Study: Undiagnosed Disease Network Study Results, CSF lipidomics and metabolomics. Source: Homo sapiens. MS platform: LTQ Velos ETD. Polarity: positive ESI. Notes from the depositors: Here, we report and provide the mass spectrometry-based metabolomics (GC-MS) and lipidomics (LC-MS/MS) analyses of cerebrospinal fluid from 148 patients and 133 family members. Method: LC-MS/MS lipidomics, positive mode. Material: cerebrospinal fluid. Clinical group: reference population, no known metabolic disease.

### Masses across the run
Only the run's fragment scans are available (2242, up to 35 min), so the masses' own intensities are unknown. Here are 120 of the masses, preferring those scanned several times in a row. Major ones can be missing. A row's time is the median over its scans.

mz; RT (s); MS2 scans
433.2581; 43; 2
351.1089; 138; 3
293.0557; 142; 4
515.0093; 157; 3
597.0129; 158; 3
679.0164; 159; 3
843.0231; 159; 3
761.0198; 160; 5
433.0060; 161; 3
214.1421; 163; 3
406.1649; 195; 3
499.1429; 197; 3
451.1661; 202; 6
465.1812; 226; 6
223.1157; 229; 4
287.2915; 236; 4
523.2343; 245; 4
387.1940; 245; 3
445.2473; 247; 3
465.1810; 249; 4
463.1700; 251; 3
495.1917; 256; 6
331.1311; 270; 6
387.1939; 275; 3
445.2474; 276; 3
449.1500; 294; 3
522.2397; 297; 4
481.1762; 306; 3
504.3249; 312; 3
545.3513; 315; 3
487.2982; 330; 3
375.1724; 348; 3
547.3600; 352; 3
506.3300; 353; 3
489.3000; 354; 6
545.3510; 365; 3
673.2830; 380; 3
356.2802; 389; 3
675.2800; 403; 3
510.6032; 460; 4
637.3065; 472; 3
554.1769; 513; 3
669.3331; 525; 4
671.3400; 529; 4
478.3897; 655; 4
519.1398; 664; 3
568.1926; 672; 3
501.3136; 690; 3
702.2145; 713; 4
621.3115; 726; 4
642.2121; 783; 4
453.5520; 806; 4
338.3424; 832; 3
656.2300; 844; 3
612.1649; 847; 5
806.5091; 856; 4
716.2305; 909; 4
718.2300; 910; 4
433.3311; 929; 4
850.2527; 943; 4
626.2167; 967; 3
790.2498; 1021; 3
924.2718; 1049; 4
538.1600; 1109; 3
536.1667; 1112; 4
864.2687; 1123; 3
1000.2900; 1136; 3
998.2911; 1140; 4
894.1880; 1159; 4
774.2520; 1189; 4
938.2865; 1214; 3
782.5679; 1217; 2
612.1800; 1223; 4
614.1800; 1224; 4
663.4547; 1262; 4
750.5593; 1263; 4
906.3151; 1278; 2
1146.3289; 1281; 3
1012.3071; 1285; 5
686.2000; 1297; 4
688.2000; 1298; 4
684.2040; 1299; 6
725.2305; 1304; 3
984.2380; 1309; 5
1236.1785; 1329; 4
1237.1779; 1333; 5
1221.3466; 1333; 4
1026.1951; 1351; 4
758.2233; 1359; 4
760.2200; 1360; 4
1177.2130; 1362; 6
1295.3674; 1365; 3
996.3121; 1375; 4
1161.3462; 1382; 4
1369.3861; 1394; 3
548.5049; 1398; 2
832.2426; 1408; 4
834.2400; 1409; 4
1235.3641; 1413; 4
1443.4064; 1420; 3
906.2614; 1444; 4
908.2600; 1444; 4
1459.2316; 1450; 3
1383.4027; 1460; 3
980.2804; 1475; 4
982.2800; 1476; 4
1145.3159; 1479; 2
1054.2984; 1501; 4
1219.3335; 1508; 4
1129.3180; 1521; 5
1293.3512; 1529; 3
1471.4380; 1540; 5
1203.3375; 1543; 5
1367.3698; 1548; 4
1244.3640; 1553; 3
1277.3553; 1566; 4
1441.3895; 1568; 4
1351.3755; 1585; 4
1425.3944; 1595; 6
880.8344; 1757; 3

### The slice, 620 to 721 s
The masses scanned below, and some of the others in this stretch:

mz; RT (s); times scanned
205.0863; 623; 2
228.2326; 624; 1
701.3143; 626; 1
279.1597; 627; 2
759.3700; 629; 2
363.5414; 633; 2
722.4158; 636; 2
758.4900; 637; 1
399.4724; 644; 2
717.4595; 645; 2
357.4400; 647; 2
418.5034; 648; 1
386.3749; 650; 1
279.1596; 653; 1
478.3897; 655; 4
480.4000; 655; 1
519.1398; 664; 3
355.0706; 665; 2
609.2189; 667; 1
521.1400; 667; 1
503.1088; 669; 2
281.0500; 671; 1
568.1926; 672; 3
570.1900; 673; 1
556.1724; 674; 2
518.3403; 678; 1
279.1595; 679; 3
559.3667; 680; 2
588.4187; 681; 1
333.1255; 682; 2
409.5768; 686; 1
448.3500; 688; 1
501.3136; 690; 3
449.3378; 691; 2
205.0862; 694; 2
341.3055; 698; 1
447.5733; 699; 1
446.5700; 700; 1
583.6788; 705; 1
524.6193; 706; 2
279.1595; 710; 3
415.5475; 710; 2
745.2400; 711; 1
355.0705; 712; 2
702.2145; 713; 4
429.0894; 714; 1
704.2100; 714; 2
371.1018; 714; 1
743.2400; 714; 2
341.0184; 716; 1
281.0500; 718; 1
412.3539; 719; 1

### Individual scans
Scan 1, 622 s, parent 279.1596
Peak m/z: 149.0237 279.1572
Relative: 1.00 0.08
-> Ion C16H23O4+, likely [M+H]+ of C16H22O4; structure open. (p = 0.91). Likely class: Benzene and substituted derivatives. A better scan would help confirm this.
Peak formulas, by exact mass:
  m/z 149.0237 C8H5O3+
  m/z 279.1572 precursor
Ranked candidates for C16H22O4 [M+H]+:
  Dibutyl phthalate, CCCCOC(=O)c1ccccc1C(=O)OCCCC 26%
  Octyl hydrogen phthalate, CCCCCCCCOC(=O)c1ccccc1C(=O)O 5%
  Diisobutyl phthalate, CC(C)COC(=O)c1ccccc1C(=O)OCC(C)C 4%
  other 65%

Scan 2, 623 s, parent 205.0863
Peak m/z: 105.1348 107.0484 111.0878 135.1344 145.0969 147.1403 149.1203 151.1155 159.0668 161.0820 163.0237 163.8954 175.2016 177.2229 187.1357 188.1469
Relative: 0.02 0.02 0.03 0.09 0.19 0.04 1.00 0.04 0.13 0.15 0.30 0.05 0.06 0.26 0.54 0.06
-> Tentative composition C12H13O3+. A better scan would help confirm this. Much of the strong signal is not assigned to this ion.

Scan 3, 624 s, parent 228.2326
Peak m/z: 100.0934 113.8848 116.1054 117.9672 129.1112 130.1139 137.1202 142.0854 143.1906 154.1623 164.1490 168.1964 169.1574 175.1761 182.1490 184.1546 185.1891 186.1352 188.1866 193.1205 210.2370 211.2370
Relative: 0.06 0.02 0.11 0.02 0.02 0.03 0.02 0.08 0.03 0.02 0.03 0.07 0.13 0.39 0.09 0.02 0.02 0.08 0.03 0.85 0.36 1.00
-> Tentative composition C14H30NO+. A better scan would help confirm this.

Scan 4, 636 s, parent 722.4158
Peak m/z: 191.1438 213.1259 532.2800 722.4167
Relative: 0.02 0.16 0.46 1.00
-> Tentatively Antioxidant TH-1790, Cc1cc(C(C)(C)C)c(O)c(C)c1Cn1c(=O)n(Cc2c(C)cc(C(C)(C)C)c(O)c2C)c(=O)n(Cc2c(C)cc(C(C)(C)C)c(O)c2C)c1=O (C42H57N3O6, [M+Na]+). (p = 0.57). Likely class: Benzene and substituted derivatives.
Peak formulas, by exact mass:
  m/z 191.1438 C13H19O+
  m/z 213.1259 C13H18NaO+
  m/z 722.4167 precursor
Ranked candidates for C42H57N3O6 [M+Na]+:
  Antioxidant TH-1790, Cc1cc(C(C)(C)C)c(O)c(C)c1Cn1c(=O)n(Cc2c(C)cc(C(C)(C)C)c(O)c2C)c(=O)n(Cc2c(C)cc(C(C)(C)C)c(O)c2C)c1=O 57%
  CCc1cc(Cn2c(=O)n(Cc3cc(CC)c(O)c(C(C)(C)C)c3)c(=O)n(Cc3cc(CC)c(O)c(C(C)(C)C)c3)c2=O)cc(C(C)(C)C)c1O 4%
  CC(C)c1cc(Cn2c(=O)n(Cc3cc(C(C)C)c(O)c(C(C)C)c3)c(=O)n(Cc3cc(C(C)C)c(O)c(C(C)C)c3)c2=O)cc(C(C)C)c1O 4%
  other 35%

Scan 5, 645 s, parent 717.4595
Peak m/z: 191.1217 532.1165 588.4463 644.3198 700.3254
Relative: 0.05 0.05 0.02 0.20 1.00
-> Tentative composition C42H61N4O6+. A better scan would help confirm this. Much of the strong signal is not assigned to this ion.

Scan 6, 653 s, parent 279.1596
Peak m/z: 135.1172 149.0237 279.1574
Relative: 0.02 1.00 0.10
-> [M+H]+ of C16H22O4; a weak lead is Dibutyl phthalate, CCCCOC(=O)c1ccccc1C(=O)OCCCC or something close to it. (p = 0.51). Likely class: Benzene and substituted derivatives.
Peak formulas, by exact mass:
  m/z 149.0237 C8H5O3+
  m/z 279.1574 precursor

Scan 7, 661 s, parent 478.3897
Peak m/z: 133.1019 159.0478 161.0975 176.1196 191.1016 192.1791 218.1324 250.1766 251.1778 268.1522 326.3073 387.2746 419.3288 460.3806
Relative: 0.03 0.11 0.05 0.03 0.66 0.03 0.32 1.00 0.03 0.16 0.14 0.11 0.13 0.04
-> The ion is C29H52NO4+. A better scan would help confirm this.

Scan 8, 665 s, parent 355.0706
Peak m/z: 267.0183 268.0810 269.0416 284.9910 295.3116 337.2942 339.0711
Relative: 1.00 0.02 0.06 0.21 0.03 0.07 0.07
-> Reads as siloxane background ion. A better scan would help confirm this. (p = 0.93)

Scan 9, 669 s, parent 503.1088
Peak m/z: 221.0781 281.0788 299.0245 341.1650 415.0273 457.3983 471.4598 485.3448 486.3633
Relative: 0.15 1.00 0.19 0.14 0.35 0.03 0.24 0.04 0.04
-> Reads as siloxane background ion. A better scan would help confirm this. (p = 0.93)

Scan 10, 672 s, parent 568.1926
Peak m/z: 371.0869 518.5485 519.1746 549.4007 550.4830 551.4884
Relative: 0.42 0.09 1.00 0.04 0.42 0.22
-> Reads as siloxane background ion. A better scan would help confirm this. (p = 0.93)

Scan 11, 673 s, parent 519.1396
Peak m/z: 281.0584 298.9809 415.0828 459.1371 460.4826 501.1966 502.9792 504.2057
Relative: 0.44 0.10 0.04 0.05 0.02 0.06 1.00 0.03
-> Reads as siloxane background ion. A better scan would help confirm this. (p = 0.93)

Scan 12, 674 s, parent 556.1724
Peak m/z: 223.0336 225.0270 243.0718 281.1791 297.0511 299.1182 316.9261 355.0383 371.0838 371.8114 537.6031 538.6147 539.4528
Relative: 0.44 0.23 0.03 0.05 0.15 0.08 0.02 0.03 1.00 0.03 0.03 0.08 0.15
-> Reads as siloxane background ion. A better scan would help confirm this. (p = 0.93)

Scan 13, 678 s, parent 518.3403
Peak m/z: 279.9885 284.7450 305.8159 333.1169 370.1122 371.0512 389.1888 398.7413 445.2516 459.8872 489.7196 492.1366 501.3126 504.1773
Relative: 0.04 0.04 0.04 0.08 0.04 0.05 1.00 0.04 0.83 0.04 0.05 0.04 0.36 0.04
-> Tentative composition C30H49NO4P+. Another ion of the same compound would help confirm this. (p = 0.75).
Peak formulas, by exact mass:
  m/z 389.1888 C22H30O4P+
  m/z 445.2516 C26H38O4P+ (loss of C4H11N)
  m/z 501.3126 C30H46O4P+ (loss of NH3)

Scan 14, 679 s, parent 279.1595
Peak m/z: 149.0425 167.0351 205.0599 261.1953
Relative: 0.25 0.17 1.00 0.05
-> The ion is C16H23O4+. A better scan would help confirm this. Much of the strong signal is not assigned to this ion.

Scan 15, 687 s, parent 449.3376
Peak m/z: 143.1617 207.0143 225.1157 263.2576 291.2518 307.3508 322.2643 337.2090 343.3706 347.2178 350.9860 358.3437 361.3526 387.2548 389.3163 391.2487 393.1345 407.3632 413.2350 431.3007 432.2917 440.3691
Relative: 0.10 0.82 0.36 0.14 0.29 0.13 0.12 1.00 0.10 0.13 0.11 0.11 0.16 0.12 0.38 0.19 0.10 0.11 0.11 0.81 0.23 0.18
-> Tentative composition C26H45N2O4+. A better scan would help confirm this.

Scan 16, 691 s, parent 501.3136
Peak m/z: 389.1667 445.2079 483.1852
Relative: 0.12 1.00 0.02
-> Tentative composition C30H46O4P+. A better scan would help confirm this. Much of the strong signal is not assigned to this ion.

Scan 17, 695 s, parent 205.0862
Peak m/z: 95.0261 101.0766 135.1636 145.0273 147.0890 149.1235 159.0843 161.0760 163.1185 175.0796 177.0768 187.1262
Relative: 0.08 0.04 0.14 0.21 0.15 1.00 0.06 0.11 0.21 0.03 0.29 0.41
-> Tentative composition C12H13O3+. A better scan would help confirm this. Much of the strong signal is not assigned to this ion.

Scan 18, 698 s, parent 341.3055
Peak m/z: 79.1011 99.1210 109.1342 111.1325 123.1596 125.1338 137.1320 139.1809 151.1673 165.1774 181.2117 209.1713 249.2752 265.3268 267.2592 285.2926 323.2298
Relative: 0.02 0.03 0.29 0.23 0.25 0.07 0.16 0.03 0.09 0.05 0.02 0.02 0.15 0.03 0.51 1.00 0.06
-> Tentative composition C21H41O3+. A better scan would help confirm this.

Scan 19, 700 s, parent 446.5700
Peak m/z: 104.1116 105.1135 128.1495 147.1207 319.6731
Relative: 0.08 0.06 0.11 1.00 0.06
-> Reads as siloxane background ion. A better scan would help confirm this. (p = 0.93)

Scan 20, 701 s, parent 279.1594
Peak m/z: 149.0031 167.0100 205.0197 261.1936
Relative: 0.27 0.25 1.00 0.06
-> The ion is C16H23O4+. A better scan would help confirm this. Much of the strong signal is not assigned to this ion.

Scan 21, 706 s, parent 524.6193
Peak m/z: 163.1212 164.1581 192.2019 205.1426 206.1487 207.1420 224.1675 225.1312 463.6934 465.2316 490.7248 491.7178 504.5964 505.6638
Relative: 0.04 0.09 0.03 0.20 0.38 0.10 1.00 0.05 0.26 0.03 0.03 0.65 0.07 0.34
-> Reads as inorganic or metal-containing ion. A better scan would help confirm this. (p = 0.78)

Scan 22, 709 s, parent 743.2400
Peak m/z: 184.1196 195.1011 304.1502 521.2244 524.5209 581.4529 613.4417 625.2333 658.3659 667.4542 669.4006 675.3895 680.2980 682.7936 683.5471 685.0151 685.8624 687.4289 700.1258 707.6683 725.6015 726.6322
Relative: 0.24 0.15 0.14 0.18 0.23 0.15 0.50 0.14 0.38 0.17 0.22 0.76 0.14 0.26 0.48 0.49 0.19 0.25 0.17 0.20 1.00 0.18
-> Tentative composition C33H43O19+. Much of the strong signal is not assigned to this ion.

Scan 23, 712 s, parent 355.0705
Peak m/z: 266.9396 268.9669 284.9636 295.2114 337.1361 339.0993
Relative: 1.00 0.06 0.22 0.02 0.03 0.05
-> Reads as inorganic or metal-containing ion. (p = 0.80)

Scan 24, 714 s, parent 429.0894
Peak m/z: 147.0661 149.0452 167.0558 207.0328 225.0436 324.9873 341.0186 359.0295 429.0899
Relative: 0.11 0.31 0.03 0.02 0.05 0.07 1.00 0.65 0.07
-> Reads as siloxane background ion. (p = 0.95)

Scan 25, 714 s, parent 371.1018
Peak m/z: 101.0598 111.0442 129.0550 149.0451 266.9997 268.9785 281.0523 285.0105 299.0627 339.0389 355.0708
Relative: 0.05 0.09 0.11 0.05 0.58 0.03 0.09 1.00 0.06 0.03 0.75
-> Low-mass fragments fit 129.0550 C6H9O3+, 111.0442 C6H7O2+, 101.0598 C5H9O2+. No formula scored well. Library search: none.

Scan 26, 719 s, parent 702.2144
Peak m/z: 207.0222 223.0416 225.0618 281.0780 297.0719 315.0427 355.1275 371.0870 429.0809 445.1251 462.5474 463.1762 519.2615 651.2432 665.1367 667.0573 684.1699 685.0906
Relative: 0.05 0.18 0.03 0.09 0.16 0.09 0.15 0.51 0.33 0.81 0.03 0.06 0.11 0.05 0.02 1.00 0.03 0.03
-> Reads as siloxane background ion. A better scan would help confirm this. (p = 0.93)

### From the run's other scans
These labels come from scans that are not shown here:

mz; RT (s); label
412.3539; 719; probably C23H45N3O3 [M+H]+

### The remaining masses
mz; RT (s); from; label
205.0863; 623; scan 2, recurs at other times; tentatively C12H13O3+ (the spectrum may be mixed) (perhaps background, or a peak's tail)
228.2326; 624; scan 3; tentatively C14H30NO+
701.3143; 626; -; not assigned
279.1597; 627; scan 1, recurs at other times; probably C16H22O4 [M+H]+ (perhaps background, or a peak's tail)
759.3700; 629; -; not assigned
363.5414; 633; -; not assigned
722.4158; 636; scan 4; tentatively Antioxidant TH-1790, C42H57N3O6 [M+Na]+, usually a lab contaminant
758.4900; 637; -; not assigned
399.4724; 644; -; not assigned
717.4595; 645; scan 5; tentatively C42H61N4O6+ (the spectrum may be mixed)
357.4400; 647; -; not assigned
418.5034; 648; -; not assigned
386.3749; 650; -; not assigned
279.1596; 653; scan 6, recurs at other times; tentatively Dibutyl phthalate or an isomer, C16H22O4 [M+H]+, usually a lab contaminant (perhaps background, or a peak's tail)
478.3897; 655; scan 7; probably C29H52NO4+
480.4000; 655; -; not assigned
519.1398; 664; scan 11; probably a siloxane background ion
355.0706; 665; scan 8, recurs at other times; probably a siloxane background ion (perhaps background, or a peak's tail)
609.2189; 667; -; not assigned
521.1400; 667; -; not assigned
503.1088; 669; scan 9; probably a siloxane background ion
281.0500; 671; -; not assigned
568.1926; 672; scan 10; probably a siloxane background ion
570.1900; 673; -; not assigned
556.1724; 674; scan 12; probably a siloxane background ion
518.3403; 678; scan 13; tentatively C30H49NO4P+
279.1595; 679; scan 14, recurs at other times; probably C16H23O4+ (the spectrum may be mixed) (perhaps background, or a peak's tail)
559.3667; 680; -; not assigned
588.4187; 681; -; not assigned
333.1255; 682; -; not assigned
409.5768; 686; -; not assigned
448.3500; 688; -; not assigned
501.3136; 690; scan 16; tentatively C30H46O4P+ (the spectrum may be mixed)
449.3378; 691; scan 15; tentatively C26H45N2O4+
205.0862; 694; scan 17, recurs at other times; tentatively C12H13O3+ (the spectrum may be mixed) (perhaps background, or a peak's tail)
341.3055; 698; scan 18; tentatively C21H41O3+
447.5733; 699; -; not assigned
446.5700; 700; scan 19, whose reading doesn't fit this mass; not assigned
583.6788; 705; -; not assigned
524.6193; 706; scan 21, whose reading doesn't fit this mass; not assigned
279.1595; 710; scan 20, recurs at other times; probably C16H23O4+ (the spectrum may be mixed) (perhaps background, or a peak's tail)
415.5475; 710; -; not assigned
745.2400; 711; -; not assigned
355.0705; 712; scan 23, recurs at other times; probably an inorganic or metal-containing ion (perhaps background, or a peak's tail)
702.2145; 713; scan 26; probably a siloxane background ion
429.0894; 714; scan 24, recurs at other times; probably a siloxane background ion (perhaps background, or a peak's tail)
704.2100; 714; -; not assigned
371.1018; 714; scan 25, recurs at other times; not assigned (perhaps background, or a peak's tail)
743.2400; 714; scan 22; tentatively C33H43O19+ (the spectrum may be mixed)
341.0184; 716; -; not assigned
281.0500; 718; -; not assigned